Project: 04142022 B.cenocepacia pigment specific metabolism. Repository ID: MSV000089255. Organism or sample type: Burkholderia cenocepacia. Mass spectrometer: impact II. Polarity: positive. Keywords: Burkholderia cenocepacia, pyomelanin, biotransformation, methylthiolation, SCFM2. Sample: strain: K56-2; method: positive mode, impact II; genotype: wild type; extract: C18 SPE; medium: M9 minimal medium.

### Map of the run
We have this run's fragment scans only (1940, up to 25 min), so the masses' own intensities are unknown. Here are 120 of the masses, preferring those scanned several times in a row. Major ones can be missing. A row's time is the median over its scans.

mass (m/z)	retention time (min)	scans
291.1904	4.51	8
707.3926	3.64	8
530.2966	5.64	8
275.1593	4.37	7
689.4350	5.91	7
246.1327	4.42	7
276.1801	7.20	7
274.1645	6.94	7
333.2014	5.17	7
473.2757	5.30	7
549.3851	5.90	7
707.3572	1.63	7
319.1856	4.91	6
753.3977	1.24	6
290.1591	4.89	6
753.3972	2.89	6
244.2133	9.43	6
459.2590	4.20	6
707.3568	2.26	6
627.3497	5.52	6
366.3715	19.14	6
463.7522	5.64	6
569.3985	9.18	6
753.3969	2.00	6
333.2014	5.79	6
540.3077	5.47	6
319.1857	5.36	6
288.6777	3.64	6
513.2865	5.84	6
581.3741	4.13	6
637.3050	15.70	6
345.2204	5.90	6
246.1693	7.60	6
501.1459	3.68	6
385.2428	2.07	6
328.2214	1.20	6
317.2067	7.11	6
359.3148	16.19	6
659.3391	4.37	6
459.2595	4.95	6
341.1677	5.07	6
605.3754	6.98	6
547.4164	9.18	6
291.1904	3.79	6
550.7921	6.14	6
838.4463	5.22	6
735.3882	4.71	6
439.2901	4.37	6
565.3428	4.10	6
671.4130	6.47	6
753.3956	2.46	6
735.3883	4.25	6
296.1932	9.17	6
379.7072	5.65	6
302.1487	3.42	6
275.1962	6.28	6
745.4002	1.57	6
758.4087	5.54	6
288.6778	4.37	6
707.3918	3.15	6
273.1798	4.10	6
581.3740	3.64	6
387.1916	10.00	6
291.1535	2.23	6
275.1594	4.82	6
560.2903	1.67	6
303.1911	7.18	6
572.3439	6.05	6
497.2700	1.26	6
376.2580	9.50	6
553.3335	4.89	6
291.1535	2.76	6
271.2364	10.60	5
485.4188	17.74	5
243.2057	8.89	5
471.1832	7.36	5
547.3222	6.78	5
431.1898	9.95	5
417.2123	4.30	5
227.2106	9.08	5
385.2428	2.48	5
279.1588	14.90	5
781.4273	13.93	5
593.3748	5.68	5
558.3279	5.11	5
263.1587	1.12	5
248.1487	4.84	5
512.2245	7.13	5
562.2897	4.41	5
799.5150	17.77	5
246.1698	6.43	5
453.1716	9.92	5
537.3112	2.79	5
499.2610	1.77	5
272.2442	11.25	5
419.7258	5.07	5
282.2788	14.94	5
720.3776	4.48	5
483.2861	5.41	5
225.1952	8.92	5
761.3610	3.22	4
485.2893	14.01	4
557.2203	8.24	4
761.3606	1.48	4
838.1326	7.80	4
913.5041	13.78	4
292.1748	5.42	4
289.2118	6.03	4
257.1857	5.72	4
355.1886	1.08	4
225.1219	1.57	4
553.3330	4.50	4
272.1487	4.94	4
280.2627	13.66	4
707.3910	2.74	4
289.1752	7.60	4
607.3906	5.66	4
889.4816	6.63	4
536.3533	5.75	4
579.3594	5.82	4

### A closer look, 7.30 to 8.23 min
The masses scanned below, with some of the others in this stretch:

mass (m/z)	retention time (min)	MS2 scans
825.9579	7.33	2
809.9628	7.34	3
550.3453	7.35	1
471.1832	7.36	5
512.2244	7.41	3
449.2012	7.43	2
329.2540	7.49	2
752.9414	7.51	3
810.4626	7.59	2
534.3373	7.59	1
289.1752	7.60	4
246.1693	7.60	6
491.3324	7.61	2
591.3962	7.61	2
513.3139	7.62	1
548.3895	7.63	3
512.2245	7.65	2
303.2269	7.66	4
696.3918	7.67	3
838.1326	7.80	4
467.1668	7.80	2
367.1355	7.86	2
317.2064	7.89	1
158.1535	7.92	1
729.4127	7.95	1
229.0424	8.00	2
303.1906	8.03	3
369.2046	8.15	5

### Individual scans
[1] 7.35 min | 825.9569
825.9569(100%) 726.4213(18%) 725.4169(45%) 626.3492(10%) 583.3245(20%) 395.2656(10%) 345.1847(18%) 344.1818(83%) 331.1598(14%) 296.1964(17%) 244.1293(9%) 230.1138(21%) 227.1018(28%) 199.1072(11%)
No annotation.

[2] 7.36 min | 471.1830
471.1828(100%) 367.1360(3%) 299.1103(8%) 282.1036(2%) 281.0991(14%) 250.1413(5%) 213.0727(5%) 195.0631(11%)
Likely CC(O)CC(=O)OC(C)CC(=O)OC(C)CC(=O)OC(C)CC(=O)OC(C)CC(=O)O (C20H32O11, [M+Na]+). Class: Carboxylic acids and derivatives.
Peak formulas, by exact mass:
  195.0631 C8H12NaO4+
  213.0727 C8H14NaO5+
  281.0991 C12H18NaO6+
  299.1103 C12H20NaO7+
  367.1360 C16H24NaO8+
  471.1828 precursor
Structure candidates for C20H32O11 [M+Na]+, most likely first:
  0.76 CC(O)CC(=O)OC(C)CC(=O)OC(C)CC(=O)OC(C)CC(=O)OC(C)CC(=O)O
  0.24 not listed

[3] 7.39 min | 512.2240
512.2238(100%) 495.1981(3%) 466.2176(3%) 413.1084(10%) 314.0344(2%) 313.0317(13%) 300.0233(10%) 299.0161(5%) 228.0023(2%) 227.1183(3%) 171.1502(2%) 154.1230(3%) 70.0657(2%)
Formula candidates: C23H34N3O10+, score 0.19; C24H38N3O5S2+, score 0.17. Neutral losses: NH3 to 495.1981, CH2O2 to 466.2176. Small ions: 171.1502 C9H19N2O+, 154.1230 C9H16NO+, 70.0657 C4H8N+. Commonly read as 70.0657 (proline immonium), though other structures fit.

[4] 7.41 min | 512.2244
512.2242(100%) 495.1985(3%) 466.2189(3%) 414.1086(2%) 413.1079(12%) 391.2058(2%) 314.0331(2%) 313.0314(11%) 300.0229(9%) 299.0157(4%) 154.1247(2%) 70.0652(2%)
Formula candidates: C24H38N3O5S2+, score 0.13. Neutral losses: NH3 to 495.1985, CH2O2 to 466.2189. Small ions: 70.0652 C4H8N+. Commonly read as 70.0652 (proline immonium), though other structures fit.

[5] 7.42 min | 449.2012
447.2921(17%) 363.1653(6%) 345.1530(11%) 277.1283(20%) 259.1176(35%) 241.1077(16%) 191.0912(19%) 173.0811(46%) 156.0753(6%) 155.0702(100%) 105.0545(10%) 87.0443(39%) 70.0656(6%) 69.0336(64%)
Comes out with scan 2, and together they fit one molecule, C20H32O11, as [M+Na]+ there and [M+H]+ here. So this ion is probably C20H33O11+.
Peak formulas, by exact mass:
  69.0336 C4H5O+
  87.0443 C4H7O2+
  105.0545 C4H9O3+
  155.0702 C8H11O3+
  173.0811 C8H13O4+
  191.0912 C8H15O5+
  241.1077 C12H17O5+
  259.1176 C12H19O6+
  277.1283 C12H21O7+
  345.1530 C16H25O8+
  363.1653 C16H27O9+ (loss of C4H6O2)
Structure candidates, most likely first:
  0.51 CC(O)CC(=O)OC(C)CC(=O)OC(C)CC(=O)OC(C)CC(=O)OC(C)CC(=O)O as [M+H]+
  0.06 CC(O)CC(=O)OC(C)CC(=O)OCC(OC(=O)CC(C)OC(=O)CC(C)O)C(O)CO as [M+H-H2O]+
  0.05 CC(O)CC(=O)OC(C)CC(=O)OCC(O)C(O)COC(=O)CC(C)OC(=O)CC(C)O as [M+H-H2O]+
  0.05 CC(O)CC(=O)OC(C)CC(=O)OC(CO)C(CO)OC(=O)CC(C)OC(=O)CC(C)O as [M+H-H2O]+
  0.04 CC(O)CC(=O)OCC(OC(=O)CC(C)O)C(COC(=O)CC(C)O)OC(=O)CC(C)O as [M+H-H2O]+
  0.29 not listed

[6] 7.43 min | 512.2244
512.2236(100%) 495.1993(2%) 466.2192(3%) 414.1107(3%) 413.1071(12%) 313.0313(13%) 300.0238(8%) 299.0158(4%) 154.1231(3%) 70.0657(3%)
Formula candidates: C26H35NNaO8+, score 0.35; C23H34N3O10+, score 0.17; C21H39NO11P+, score 0.16. Neutral losses: NH3 to 495.1993, CH2O2 to 466.2192. Small ions: 154.1231 C9H16NO+, 70.0657 C4H8N+. Commonly read as 70.0657 (proline immonium), though other structures fit.

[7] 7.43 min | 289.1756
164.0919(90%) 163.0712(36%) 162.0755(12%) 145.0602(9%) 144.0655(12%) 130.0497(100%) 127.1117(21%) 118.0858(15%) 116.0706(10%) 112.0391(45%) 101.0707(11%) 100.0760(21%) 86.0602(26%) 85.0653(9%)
Likely formula C13H24N2O5 ([M+H]+, ion C13H25N2O5+).
Peak formulas, by exact mass:
  85.0653 C5H9O+
  86.0602 C4H8NO+
  100.0760 C5H10NO+
  101.0707 C4H9N2O+
  112.0391 C5H6NO2+
  116.0706 C5H10NO2+
  118.0858 C5H12NO2+
  127.1117 C8H15O+
  130.0497 C5H8NO3+
  144.0655 C6H10NO3+
  145.0602 C5H9N2O3+
  162.0755 C6H12NO4+
  163.0712 C5H11N2O4+
  164.0919 C6H14NO4+

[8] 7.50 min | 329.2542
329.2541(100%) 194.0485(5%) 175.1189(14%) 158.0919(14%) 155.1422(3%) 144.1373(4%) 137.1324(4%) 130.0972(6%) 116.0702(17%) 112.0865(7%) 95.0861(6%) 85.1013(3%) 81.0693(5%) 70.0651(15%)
Likely formula C16H32N4O3 ([M+H]+, ion C16H33N4O3+). Class: Carboxylic acids and derivatives.
Peak formulas, by exact mass:
  70.0651 C4H8N+
  81.0693 C6H9+
  85.1013 C6H13+
  95.0861 C7H11+
  112.0865 C5H10N3+
  116.0702 C5H10NO2+
  130.0972 C5H12N3O+
  137.1324 C10H17+
  155.1422 C10H19O+
  158.0919 C6H12N3O2+
  175.1189 C6H15N4O2+
  329.2541 precursor

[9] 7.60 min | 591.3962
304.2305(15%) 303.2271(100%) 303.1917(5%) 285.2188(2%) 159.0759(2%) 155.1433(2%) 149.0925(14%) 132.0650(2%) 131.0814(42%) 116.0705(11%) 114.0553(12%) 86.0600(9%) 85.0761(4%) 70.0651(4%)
Small ions: 131.0814 C5H11N2O2+, 116.0705 C5H10NO2+, 114.0553 C5H8NO2+, 86.0600 C4H8NO+.

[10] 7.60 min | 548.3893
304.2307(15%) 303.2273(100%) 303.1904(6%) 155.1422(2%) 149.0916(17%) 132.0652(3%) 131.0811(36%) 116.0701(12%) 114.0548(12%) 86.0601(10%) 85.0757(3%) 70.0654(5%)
Formula candidates: C27H54N3O8+, score 0.27. Small ions: 149.0916 C5H13N2O3+, 131.0811 C5H11N2O2+, 116.0701 C5H10NO2+, 114.0548 C5H8NO2+, 86.0601 C4H8NO+.

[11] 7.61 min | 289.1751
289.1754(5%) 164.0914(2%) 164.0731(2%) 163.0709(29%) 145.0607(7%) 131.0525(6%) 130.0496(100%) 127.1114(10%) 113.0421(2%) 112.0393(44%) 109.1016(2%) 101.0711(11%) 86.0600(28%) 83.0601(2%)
Likely formula C13H24N2O5 ([M+H]+, ion C13H25N2O5+).
Peak formulas, by exact mass:
  86.0600 C4H8NO+
  101.0711 C4H9N2O+
  112.0393 C5H6NO2+
  127.1114 C8H15O+
  130.0496 C5H8NO3+
  145.0607 C5H9N2O3+
  163.0709 C5H11N2O4+
  289.1754 precursor

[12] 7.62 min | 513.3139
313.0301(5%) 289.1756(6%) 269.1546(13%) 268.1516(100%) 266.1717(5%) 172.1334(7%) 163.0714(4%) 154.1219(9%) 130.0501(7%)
Composition C24H46N2NaO8+; not identified further. Another ion of the same compound would help confirm this.
Peak formulas, by exact mass:
  130.0501 C5H8NO3+
  154.1219 C9H16NO+
  172.1334 C9H18NO2+
  266.1717 C13H25NNaO3+
  268.1516 C12H23NNaO4+

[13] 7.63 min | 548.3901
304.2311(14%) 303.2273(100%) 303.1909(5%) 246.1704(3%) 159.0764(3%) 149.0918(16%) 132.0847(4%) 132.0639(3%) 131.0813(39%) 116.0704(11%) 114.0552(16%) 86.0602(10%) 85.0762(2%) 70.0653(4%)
Formula candidates: C27H54N3O8+, score 0.28. Small ions: 149.0918 C5H13N2O3+, 131.0813 C5H11N2O2+, 116.0704 C5H10NO2+, 114.0552 C5H8NO2+, 86.0602 C4H8NO+.

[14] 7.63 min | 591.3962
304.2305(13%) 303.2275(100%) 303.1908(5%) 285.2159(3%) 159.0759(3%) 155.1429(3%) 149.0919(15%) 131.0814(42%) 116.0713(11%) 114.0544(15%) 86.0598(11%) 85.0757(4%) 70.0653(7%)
Small ions: 149.0919 C5H13N2O3+, 131.0814 C5H11N2O2+, 116.0713 C5H10NO2+, 114.0544 C5H8NO2+, 86.0598 C4H8NO+, 70.0653 C4H8N+.

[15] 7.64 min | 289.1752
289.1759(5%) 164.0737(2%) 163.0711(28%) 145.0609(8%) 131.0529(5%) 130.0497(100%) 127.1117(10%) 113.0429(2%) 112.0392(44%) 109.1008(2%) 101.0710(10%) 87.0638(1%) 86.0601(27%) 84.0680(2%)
Likely formula C13H24N2O5 ([M+H]+, ion C13H25N2O5+).
Peak formulas, by exact mass:
  86.0601 C4H8NO+
  101.0710 C4H9N2O+
  112.0392 C5H6NO2+
  127.1117 C8H15O+
  130.0497 C5H8NO3+
  145.0609 C5H9N2O3+
  163.0711 C5H11N2O4+
  289.1759 precursor

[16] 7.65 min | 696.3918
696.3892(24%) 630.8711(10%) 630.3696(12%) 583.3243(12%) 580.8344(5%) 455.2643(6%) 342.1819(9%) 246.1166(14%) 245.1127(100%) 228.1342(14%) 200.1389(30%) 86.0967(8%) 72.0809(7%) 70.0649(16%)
Small ions: 86.0967 C5H12N+, 72.0809 C4H10N+, 70.0649 C4H8N+. Commonly read as 70.0649 (proline immonium), though other structures fit.

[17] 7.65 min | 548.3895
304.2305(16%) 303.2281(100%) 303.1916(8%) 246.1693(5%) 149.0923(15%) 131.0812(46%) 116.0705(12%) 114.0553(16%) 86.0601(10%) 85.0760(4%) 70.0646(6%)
Formula candidates: C27H54N3O8+, score 0.25. Small ions: 131.0812 C5H11N2O2+, 116.0705 C5H10NO2+, 114.0553 C5H8NO2+, 86.0601 C4H8NO+, 70.0646 C4H8N+.

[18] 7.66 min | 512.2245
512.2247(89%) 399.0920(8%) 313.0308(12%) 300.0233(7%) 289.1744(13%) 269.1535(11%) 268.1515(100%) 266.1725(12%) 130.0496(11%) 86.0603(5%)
Small ions: 130.0496 C5H8NO3+, 86.0603 C4H8NO+.

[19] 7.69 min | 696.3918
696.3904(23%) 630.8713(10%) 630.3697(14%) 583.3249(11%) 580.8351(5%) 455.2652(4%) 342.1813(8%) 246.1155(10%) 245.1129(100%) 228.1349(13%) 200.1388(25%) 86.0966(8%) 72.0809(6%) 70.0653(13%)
Small ions: 86.0966 C5H12N+, 72.0809 C4H10N+, 70.0653 C4H8N+.

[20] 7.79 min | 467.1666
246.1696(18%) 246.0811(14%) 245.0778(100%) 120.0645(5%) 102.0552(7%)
Ion formula probably C24H28NaO8+.
Peak formulas, by exact mass:
  245.0778 C12H14NaO4+

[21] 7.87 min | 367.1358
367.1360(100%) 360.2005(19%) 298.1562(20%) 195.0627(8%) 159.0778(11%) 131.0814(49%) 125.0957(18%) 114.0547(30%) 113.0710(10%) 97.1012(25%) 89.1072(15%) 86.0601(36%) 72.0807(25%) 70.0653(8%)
Formula candidates: C14H19N6O6+, score 0.22. Small ions: 131.0814 C5H11N2O2+, 114.0547 C5H8NO2+, 113.0710 C5H9N2O+, 97.1012 C7H13+, 89.1072 C4H13N2+, 86.0601 C4H8NO+, 72.0807 C4H10N+, 70.0653 C4H8N+. Commonly read as 70.0653 (proline immonium), though other structures fit.

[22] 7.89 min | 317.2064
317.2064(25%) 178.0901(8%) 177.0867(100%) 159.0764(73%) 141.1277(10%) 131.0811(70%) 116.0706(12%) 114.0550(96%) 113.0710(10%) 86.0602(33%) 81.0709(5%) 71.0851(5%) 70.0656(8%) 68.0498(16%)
Likely formula C15H28N2O5 ([M+H]+, ion C15H29N2O5+). Class: Carboxylic acids and derivatives.
Peak formulas, by exact mass:
  68.0498 C4H6N+
  70.0656 C4H8N+
  71.0851 C5H11+
  81.0709 C6H9+
  86.0602 C4H8NO+
  113.0710 C5H9N2O+
  114.0550 C5H8NO2+
  116.0706 C5H10NO2+
  131.0811 C5H11N2O2+
  141.1277 C9H17O+
  159.0764 C6H11N2O3+
  177.0867 C6H13N2O4+
  317.2064 precursor

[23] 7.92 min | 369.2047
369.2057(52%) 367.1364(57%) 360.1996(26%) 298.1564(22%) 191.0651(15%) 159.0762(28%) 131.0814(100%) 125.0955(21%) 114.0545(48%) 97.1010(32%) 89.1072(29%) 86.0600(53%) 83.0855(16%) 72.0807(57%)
Small ions: 159.0762 C6H11N2O3+, 131.0814 C5H11N2O2+, 114.0545 C5H8NO2+, 97.1010 C7H13+, 89.1072 C4H13N2+, 86.0600 C4H8NO+, 83.0855 C6H11+, 72.0807 C4H10N+.

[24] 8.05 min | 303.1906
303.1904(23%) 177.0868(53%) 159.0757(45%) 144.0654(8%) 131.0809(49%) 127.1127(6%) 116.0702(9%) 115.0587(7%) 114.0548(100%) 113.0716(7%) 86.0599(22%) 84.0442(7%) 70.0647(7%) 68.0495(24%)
Likely formula C14H26N2O5 ([M+H]+, ion C14H27N2O5+). Class: Carboxylic acids and derivatives.
Peak formulas, by exact mass:
  68.0495 C4H6N+
  70.0647 C4H8N+
  84.0442 C4H6NO+
  86.0599 C4H8NO+
  113.0716 C5H9N2O+
  114.0548 C5H8NO2+
  116.0702 C5H10NO2+
  127.1127 C8H15O+
  131.0809 C5H11N2O2+
  144.0654 C6H10NO3+
  159.0757 C6H11N2O3+
  177.0868 C6H13N2O4+
  303.1904 precursor

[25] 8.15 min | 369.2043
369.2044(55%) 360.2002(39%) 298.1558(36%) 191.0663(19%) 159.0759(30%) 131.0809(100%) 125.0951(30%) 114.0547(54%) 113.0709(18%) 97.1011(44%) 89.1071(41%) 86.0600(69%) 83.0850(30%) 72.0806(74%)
Small ions: 159.0759 C6H11N2O3+, 131.0809 C5H11N2O2+, 114.0547 C5H8NO2+, 113.0709 C5H9N2O+, 97.1011 C7H13+, 89.1071 C4H13N2+, 86.0600 C4H8NO+, 83.0850 C6H11+, 72.0806 C4H10N+.

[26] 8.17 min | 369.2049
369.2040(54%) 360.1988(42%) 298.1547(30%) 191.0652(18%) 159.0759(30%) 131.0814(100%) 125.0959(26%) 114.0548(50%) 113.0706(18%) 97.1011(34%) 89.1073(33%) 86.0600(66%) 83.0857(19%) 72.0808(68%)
Small ions: 159.0759 C6H11N2O3+, 131.0814 C5H11N2O2+, 114.0548 C5H8NO2+, 113.0706 C5H9N2O+, 97.1011 C7H13+, 89.1073 C4H13N2+, 86.0600 C4H8NO+, 83.0857 C6H11+, 72.0808 C4H10N+.

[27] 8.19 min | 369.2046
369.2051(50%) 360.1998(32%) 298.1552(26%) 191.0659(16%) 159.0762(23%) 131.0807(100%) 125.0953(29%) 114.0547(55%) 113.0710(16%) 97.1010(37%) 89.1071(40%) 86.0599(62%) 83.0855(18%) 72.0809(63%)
Small ions: 159.0762 C6H11N2O3+, 131.0807 C5H11N2O2+, 114.0547 C5H8NO2+, 113.0710 C5H9N2O+, 97.1010 C7H13+, 89.1071 C4H13N2+, 86.0599 C4H8NO+, 83.0855 C6H11+, 72.0809 C4H10N+.

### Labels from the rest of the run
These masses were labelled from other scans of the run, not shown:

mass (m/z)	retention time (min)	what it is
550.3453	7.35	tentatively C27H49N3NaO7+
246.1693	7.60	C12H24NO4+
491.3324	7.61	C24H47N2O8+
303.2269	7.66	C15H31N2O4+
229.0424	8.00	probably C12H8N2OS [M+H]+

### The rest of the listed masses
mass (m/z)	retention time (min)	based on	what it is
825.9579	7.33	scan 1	no label
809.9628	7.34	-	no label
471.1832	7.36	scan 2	likely CC(O)CC(=O)OC(C)CC(=O)OC(C)CC(=O)OC(C)CC(=O)OC(C)CC(=O)O, C20H32O11 [M+Na]+
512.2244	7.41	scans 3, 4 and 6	no label
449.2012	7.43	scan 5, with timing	probably [M+H]+ of the molecule that gives 471.1832 (C20H32O11)
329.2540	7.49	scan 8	probably C16H32N4O3 [M+H]+
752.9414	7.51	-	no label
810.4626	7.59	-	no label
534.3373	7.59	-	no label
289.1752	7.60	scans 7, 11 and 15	probably C13H24N2O5 [M+H]+
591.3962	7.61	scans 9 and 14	no label
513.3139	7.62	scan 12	probably C24H46N2NaO8+
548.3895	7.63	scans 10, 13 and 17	no label
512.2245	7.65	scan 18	no label
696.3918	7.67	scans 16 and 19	no label
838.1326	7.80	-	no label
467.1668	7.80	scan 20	tentatively C24H28NaO8+
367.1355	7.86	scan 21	no label
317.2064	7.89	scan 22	probably C15H28N2O5 [M+H]+
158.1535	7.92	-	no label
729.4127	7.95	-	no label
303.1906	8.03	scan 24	probably C14H26N2O5 [M+H]+
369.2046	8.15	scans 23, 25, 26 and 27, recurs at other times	no label (perhaps background, or a peak's tail)

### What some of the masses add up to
- At 7.36 min, 2 masses probably come from one molecule, likely CC(O)CC(=O)OC(C)CC(=O)OC(C)CC(=O)OC(C)CC(=O)OC(C)CC(=O)O (C20H32O11): 471.1832 [M+Na]+ and 449.2012 [M+H]+.